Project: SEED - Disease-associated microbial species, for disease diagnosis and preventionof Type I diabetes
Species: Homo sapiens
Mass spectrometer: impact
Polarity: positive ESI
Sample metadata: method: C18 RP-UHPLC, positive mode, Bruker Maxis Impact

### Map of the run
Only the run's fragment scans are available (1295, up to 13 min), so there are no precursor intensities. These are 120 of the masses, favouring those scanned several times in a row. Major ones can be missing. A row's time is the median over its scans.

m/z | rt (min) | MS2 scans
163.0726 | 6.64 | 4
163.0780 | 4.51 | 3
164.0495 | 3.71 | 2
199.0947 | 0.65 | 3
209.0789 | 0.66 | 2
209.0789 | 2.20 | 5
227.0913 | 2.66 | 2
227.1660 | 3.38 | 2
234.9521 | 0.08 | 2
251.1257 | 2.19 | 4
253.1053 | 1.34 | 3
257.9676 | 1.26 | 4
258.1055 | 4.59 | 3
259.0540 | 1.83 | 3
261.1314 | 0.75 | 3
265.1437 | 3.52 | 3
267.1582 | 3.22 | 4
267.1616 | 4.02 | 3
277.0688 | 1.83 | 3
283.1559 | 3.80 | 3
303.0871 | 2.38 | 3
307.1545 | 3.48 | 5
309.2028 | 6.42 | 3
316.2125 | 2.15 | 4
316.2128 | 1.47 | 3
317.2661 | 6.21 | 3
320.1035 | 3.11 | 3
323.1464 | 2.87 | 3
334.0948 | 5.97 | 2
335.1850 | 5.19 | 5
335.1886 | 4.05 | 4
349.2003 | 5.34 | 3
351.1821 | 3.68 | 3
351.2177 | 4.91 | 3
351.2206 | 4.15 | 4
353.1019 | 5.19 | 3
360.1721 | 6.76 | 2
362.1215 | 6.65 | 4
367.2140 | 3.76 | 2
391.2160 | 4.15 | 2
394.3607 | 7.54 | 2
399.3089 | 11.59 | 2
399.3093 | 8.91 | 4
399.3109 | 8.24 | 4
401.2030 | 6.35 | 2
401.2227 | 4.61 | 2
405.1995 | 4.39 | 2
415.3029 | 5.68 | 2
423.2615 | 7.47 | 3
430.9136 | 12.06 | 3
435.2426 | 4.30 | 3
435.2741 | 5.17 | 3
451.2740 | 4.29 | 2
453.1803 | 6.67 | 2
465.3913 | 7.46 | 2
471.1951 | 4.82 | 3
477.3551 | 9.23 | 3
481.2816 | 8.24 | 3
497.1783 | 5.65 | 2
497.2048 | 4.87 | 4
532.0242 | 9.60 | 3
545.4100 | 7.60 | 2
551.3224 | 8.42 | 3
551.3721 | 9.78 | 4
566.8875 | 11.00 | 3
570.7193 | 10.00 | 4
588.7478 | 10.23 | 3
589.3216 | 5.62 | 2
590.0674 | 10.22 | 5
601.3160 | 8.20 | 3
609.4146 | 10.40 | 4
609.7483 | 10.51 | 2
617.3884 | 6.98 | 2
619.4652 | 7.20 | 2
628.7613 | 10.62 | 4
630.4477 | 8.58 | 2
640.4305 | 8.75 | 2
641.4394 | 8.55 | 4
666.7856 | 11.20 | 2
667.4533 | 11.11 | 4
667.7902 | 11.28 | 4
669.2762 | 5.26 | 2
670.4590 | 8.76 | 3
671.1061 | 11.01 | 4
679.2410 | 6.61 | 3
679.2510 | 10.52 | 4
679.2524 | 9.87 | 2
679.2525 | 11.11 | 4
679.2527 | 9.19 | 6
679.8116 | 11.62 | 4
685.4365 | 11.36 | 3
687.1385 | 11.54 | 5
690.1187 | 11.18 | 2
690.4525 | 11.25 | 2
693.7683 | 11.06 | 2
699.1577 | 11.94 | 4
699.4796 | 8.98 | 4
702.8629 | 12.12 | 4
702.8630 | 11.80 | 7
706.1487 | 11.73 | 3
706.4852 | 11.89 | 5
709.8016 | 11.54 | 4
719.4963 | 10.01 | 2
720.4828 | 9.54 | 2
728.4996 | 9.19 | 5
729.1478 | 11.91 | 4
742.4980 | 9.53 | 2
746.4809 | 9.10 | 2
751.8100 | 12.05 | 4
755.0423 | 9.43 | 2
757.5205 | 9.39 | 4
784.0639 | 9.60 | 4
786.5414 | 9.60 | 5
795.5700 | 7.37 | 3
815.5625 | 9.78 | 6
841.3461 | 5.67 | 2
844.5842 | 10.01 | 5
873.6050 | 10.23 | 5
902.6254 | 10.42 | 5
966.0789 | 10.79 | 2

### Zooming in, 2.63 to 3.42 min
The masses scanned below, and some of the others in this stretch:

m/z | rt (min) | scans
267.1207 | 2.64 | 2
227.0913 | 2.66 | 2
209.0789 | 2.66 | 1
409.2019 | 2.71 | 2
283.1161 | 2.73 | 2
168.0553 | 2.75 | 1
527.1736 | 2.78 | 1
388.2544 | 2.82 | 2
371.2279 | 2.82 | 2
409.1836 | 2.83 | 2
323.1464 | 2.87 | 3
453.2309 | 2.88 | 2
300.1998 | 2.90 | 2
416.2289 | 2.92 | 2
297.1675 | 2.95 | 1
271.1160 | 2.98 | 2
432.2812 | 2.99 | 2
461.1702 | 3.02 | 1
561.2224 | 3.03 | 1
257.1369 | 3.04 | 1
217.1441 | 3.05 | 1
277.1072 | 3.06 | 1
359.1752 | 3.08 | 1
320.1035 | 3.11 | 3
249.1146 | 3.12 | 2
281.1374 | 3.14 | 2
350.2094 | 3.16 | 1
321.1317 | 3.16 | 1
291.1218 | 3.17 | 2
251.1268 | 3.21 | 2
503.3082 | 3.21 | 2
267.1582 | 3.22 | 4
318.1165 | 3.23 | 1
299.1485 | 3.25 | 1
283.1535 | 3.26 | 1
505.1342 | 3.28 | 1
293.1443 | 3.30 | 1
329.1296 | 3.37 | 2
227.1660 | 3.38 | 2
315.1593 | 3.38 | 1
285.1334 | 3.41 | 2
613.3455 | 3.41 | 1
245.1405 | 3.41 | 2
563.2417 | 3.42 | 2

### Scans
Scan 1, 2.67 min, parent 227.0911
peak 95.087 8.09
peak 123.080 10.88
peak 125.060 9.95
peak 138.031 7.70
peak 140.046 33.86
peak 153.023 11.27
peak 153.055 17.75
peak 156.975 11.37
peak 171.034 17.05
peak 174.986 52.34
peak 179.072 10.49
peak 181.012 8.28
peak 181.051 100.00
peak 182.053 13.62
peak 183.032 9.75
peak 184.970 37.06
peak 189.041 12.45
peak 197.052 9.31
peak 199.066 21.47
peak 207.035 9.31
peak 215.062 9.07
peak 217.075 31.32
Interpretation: Ion formula probably C11H15O5+. Much of the strong signal is not assigned to this ion.

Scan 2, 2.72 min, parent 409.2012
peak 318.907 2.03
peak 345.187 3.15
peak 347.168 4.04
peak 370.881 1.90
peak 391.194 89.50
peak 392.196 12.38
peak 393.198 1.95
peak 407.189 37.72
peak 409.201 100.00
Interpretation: Ranked ion formulas (unconfirmed): C17H33N2O7S+, score 0.19.

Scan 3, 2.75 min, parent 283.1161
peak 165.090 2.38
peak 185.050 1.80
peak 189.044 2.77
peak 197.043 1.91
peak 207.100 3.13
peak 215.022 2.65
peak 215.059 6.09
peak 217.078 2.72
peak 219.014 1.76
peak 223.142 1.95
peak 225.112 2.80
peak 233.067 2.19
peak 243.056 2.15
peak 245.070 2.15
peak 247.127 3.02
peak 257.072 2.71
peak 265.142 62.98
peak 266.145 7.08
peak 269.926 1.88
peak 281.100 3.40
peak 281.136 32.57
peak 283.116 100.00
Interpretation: Ion formula probably C12H20NaO6+. Another ion of the same compound would help confirm this.

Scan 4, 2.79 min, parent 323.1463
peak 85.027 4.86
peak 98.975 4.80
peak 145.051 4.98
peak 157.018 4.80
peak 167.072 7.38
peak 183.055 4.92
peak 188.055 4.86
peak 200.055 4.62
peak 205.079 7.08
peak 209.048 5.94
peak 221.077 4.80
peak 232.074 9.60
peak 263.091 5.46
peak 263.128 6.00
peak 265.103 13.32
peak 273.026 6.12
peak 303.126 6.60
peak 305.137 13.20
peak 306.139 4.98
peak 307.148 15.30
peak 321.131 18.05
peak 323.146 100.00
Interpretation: Ion formula probably C16H23N2O3S+. This scan alone may not settle the call.

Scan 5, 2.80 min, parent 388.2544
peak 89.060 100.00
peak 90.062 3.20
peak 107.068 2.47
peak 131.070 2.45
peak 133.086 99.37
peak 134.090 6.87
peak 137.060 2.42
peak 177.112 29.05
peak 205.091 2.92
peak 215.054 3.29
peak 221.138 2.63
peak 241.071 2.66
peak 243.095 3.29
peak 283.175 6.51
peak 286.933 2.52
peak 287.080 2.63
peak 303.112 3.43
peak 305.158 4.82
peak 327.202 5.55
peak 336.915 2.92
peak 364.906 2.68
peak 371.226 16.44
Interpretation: [M+NH4]+ of C16H34O9, probably Octaethylene glycol, OCCOCCOCCOCCOCCOCCOCCOCCO.
Fragment ions: 89.060: C4H9O2+ (*CCOCCO); 133.086: C6H13O3+ (*CCOCCOCCO); 177.112: C8H17O4+ (*CCOCCOCCOCCO); 283.175: C12H27O7+ (*OCCOCCOCCOCCOCCOCCO); 327.202: C14H31O8+ (*OCCOCCOCCOCCOCCOCCOCCO); 371.226: C16H35O9+
Chance of each structure for C16H34O9 [M+NH4]+: Octaethylene glycol, OCCOCCOCCOCCOCCOCCOCCOCCO: 0.87; other: 0.13

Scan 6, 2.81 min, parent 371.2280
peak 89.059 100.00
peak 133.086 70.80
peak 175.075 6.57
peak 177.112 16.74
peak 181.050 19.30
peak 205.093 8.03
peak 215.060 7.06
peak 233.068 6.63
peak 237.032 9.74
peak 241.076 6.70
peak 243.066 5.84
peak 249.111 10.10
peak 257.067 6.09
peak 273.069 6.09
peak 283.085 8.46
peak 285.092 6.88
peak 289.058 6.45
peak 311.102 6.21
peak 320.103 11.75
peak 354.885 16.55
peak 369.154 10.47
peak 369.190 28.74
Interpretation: Comes out with scan 5, and the two masses fit one molecule, C16H34O9, as [M+NH4]+ there and [M+H]+ here. That would make the ion C16H35O9+.
Fragment ions: 89.059: C4H9O2+; 133.086: C6H13O3+; 175.075: C11H11O2+; 177.112: C8H17O4+; 181.050: C9H9O4+

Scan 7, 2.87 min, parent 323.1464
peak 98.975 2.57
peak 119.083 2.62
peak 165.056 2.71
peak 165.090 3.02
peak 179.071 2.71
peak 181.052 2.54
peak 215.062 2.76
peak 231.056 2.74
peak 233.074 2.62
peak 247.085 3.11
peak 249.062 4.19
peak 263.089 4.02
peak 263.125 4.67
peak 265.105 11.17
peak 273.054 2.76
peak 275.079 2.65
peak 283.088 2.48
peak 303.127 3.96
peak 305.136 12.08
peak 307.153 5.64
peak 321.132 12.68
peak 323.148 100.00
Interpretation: Ion formula probably C15H24NaO6+.

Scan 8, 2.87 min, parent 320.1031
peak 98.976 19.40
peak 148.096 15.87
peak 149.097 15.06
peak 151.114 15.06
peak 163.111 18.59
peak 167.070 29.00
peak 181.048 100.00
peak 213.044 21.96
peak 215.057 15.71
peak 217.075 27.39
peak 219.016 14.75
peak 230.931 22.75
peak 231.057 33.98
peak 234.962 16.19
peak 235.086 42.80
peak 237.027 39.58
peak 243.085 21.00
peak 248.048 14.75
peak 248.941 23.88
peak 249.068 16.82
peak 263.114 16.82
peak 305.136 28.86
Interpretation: By mass alone: 148.096 C6H14NO3+. Ranked ion formulas (unconfirmed): C9H24NO7P2+, score 0.13.

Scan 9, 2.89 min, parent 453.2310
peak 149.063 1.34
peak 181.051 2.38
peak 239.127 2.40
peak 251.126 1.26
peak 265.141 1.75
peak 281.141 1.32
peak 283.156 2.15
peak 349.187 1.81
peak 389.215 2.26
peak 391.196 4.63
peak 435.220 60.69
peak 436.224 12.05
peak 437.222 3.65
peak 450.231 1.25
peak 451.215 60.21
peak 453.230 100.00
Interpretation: Losses from the precursor: H2O to 435.220. Ranked ion formulas (unconfirmed): C24H37O6S+, score 0.27; C25H30FN4O3+, score 0.18.

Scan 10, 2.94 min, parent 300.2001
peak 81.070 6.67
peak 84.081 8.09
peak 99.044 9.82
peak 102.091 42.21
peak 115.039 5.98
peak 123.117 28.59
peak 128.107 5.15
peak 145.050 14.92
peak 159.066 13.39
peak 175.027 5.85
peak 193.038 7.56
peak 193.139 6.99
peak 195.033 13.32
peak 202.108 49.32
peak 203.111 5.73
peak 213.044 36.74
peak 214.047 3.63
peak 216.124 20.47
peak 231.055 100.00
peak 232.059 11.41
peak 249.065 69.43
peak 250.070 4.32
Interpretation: Ion formula probably C12H30NO7+. The call may need more than this one scan. Much of the strong signal is not assigned to this ion.

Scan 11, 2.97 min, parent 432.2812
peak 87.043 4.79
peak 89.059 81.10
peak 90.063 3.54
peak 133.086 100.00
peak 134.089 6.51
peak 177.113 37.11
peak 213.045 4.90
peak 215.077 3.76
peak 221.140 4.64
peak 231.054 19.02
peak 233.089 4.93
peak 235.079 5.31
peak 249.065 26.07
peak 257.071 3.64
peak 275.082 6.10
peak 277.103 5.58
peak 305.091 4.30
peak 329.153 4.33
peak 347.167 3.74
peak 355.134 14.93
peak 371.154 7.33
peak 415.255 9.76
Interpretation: [M+NH4]+ of C18H38O10, probably Nonaethylene glycol, OCCOCCOCCOCCOCCOCCOCCOCCOCCO. Likely class: Organooxygen compounds.
Fragment ions: 87.043: C4H7O2+; 89.059: C4H9O2+ (*CCOCCO); 133.086: C6H13O3+ (*CCOCCOCCO); 177.113: C8H17O4+ (*CCOCCOCCOCCO); 221.140: C10H21O5+ (*CCOCCOCCOCCOCCO); 415.255: C18H39O10+
Chance of each structure for C18H38O10 [M+NH4]+: Nonaethylene glycol, OCCOCCOCCOCCOCCOCCOCCOCCOCCO: 0.85; other: 0.15

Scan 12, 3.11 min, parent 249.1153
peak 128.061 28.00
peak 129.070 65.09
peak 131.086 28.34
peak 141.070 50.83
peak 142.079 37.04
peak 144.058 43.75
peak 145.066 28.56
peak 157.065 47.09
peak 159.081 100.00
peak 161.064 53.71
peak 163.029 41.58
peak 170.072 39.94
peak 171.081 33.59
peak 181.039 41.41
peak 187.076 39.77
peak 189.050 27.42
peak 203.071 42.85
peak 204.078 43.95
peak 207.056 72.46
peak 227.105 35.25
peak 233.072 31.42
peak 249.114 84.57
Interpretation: The ion is C14H17O4+. This scan alone may not settle the call.
Fragment ions: 129.070: C10H9+; 131.086: C10H11+; 141.070: C11H9+; 145.066: C10H9O+; 157.065: C11H9O+; 159.081: C11H11O+; 171.081: C12H11O+; 187.076: C12H11O2+; 203.071: C12H11O3+; 249.114: C14H17O4+ precursor

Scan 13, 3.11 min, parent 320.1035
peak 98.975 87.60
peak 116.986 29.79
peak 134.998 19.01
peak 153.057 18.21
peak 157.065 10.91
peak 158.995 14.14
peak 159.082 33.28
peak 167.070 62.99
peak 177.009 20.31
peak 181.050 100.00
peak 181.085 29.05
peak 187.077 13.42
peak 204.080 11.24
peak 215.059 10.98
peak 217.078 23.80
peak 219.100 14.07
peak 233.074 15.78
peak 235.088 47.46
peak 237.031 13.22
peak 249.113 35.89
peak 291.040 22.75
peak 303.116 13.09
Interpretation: Ranked ion formulas (unconfirmed): C9H24NO7P2+, score 0.14.

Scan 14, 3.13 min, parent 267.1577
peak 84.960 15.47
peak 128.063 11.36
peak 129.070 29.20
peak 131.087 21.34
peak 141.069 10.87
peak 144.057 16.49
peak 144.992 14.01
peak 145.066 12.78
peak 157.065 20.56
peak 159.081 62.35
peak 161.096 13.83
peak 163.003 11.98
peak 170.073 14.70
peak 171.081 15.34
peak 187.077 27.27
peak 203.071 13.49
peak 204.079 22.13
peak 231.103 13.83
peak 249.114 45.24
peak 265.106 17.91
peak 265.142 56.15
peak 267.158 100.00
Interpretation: The ion is C13H24NaO4+. This scan alone may not settle the call.

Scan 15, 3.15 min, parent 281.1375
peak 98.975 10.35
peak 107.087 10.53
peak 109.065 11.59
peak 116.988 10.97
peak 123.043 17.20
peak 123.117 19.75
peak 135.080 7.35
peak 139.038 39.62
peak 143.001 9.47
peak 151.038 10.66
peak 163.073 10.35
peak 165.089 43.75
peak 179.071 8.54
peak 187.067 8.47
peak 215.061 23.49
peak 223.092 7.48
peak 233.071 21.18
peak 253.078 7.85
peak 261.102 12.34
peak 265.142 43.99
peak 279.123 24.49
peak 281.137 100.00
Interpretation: Losses from the precursor: C6H10O4 to 135.080. By mass alone: 107.087 C8H11+.

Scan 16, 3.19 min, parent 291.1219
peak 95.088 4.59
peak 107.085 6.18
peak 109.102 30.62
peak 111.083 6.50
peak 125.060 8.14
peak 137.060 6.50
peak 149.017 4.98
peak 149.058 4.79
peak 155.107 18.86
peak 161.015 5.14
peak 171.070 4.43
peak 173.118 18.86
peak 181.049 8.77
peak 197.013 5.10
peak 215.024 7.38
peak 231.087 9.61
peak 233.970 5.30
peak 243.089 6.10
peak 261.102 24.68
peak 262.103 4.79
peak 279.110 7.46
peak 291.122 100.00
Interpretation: By mass alone: 109.102 C8H13+.

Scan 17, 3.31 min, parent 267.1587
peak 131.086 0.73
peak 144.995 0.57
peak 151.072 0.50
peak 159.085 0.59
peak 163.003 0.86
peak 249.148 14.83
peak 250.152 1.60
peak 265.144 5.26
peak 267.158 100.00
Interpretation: [M+Na]+ of C13H24O4; a weak lead is Brassylic acid, O=C(O)CCCCCCCCCCCC(=O)O or something close to it.
Fragment ions: 131.086: C10H11+; 249.148: C13H22NaO3+; 267.158: C13H24NaO4+ precursor
Chance of each structure for C13H24O4 [M+Na]+: Brassylic acid, O=C(O)CCCCCCCCCCCC(=O)O: 0.35; 7-Megastigmene-3,5,6,9-tetraol, CC(O)C=CC1(O)C(C)(C)CC(O)CC1(C)O: 0.03; other: 0.62

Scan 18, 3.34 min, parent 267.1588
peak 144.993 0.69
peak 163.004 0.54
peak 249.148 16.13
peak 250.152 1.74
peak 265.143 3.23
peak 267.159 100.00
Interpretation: [M+Na]+ of C13H24O4; a weak lead is Brassylic acid, O=C(O)CCCCCCCCCCCC(=O)O or something close to it.
Fragment ions: 249.148: C13H22NaO3+; 267.159: C13H24NaO4+ precursor
Chance of each structure for C13H24O4 [M+Na]+: Brassylic acid, O=C(O)CCCCCCCCCCCC(=O)O: 0.35; 7-Megastigmene-3,5,6,9-tetraol, CC(O)C=CC1(O)C(C)(C)CC(O)CC1(C)O: 0.03; other: 0.62

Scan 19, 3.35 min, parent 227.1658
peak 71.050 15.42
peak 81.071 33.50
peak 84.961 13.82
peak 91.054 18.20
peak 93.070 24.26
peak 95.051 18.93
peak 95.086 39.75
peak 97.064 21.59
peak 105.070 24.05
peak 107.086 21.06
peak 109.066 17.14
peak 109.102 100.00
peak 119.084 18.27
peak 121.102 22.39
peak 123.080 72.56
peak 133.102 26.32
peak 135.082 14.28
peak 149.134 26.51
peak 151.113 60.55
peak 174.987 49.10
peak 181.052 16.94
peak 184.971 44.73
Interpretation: Ion C13H23O3+, likely [M+H]+ of C13H22O3; structure open.
Fragment ions: 71.050: C4H7O+; 81.071: C6H9+; 91.054: C7H7+; 93.070: C7H9+; 95.051: C6H7O+; 95.086: C7H11+; 97.064: C6H9O+; 105.070: C8H9+; 107.086: C8H11+; 109.066: C7H9O+; 109.102: C8H13+; 119.084: C9H11+; 121.102: C9H13+; 123.080: C8H11O+; 133.102: C10H13+; 149.134: C11H17+; 151.113: C10H15O+

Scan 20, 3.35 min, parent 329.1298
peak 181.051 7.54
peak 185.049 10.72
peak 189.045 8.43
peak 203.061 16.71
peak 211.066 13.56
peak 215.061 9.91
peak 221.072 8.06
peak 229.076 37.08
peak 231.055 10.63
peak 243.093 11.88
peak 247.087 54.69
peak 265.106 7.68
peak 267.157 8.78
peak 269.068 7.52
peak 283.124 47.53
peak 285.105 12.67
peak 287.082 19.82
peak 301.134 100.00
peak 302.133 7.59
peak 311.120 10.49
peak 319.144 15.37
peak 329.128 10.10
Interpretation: Losses from the precursor: H2O to 311.120, CO to 301.134, C3H6 to 287.082, CH2O2 to 283.124. Ranked ion formulas (unconfirmed): C21H17N2O2+, score 0.50; C18H18FN2O3+, score 0.47.

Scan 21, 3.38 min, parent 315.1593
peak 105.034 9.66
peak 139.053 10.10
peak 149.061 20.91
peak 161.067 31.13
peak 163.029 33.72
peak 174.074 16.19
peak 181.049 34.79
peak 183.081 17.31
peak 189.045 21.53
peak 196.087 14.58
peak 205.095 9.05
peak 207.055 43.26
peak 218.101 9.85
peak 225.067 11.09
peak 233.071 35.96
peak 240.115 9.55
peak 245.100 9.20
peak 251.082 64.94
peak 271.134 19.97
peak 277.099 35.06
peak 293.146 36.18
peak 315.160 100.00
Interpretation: Ion formula probably C19H23O4+. This scan alone may not settle the call. Much of the strong signal is not assigned to this ion.

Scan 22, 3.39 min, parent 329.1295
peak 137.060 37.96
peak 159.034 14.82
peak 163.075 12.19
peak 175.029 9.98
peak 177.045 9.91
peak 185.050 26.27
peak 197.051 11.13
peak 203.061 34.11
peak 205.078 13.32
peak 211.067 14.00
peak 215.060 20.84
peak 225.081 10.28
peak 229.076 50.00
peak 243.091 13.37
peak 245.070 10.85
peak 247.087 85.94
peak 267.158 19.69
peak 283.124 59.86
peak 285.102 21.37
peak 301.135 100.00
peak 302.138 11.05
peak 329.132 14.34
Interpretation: Likely metal adduct ion. This scan alone may not settle the call.

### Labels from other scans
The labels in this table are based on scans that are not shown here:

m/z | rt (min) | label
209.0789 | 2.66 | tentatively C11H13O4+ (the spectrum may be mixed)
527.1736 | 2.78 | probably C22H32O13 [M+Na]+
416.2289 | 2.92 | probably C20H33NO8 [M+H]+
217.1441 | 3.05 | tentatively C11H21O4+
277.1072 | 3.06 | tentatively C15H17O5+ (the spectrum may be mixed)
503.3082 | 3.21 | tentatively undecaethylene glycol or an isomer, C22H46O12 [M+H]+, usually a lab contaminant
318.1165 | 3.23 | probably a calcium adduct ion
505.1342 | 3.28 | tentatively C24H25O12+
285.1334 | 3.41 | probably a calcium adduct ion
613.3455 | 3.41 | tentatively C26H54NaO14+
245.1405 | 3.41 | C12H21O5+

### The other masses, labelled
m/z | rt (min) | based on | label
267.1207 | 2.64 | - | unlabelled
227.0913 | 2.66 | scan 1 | tentatively C11H15O5+ (the spectrum may be mixed)
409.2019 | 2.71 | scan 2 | unlabelled
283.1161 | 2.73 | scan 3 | tentatively C12H20NaO6+
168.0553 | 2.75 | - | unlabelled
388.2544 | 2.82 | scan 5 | likely Octaethylene glycol, C16H34O9 [M+NH4]+, usually a lab contaminant
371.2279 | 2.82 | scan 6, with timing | probably [M+H]+ of the molecule that gives 388.2544 (likely Octaethylene glycol), usually a lab contaminant
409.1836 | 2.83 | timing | probably [M+K]+ of the molecule that gives 388.2544 (likely Octaethylene glycol), usually a lab contaminant
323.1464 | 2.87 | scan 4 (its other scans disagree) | tentatively C16H23N2O3S+
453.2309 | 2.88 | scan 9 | unlabelled
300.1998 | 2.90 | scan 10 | tentatively C12H30NO7+ (the spectrum may be mixed)
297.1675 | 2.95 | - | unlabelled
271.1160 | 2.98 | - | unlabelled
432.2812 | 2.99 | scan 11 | likely Nonaethylene glycol, C18H38O10 [M+NH4]+, usually a lab contaminant
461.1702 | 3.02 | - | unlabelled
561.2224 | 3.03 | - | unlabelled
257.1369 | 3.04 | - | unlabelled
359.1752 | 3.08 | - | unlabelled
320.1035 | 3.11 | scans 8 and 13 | unlabelled
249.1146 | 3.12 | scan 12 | probably C14H17O4+
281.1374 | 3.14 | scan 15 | unlabelled
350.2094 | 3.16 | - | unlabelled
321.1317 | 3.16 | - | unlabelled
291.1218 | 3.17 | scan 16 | unlabelled
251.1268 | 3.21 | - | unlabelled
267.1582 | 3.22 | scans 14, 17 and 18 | tentatively Brassylic acid or an isomer, C13H24O4 [M+Na]+, usually a lab contaminant
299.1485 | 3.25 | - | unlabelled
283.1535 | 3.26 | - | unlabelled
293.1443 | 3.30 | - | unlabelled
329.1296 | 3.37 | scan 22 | probably a metal adduct ion
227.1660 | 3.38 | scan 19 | probably C13H22O3 [M+H]+
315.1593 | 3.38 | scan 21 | tentatively C19H23O4+ (the spectrum may be mixed)
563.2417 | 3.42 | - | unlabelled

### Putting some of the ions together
- At 2.82 min, 3 masses probably come from one molecule, likely Octaethylene glycol (C16H34O9), usually a lab contaminant: 388.2544 [M+NH4]+, 371.2279 [M+H]+ and 409.1836 [M+K]+.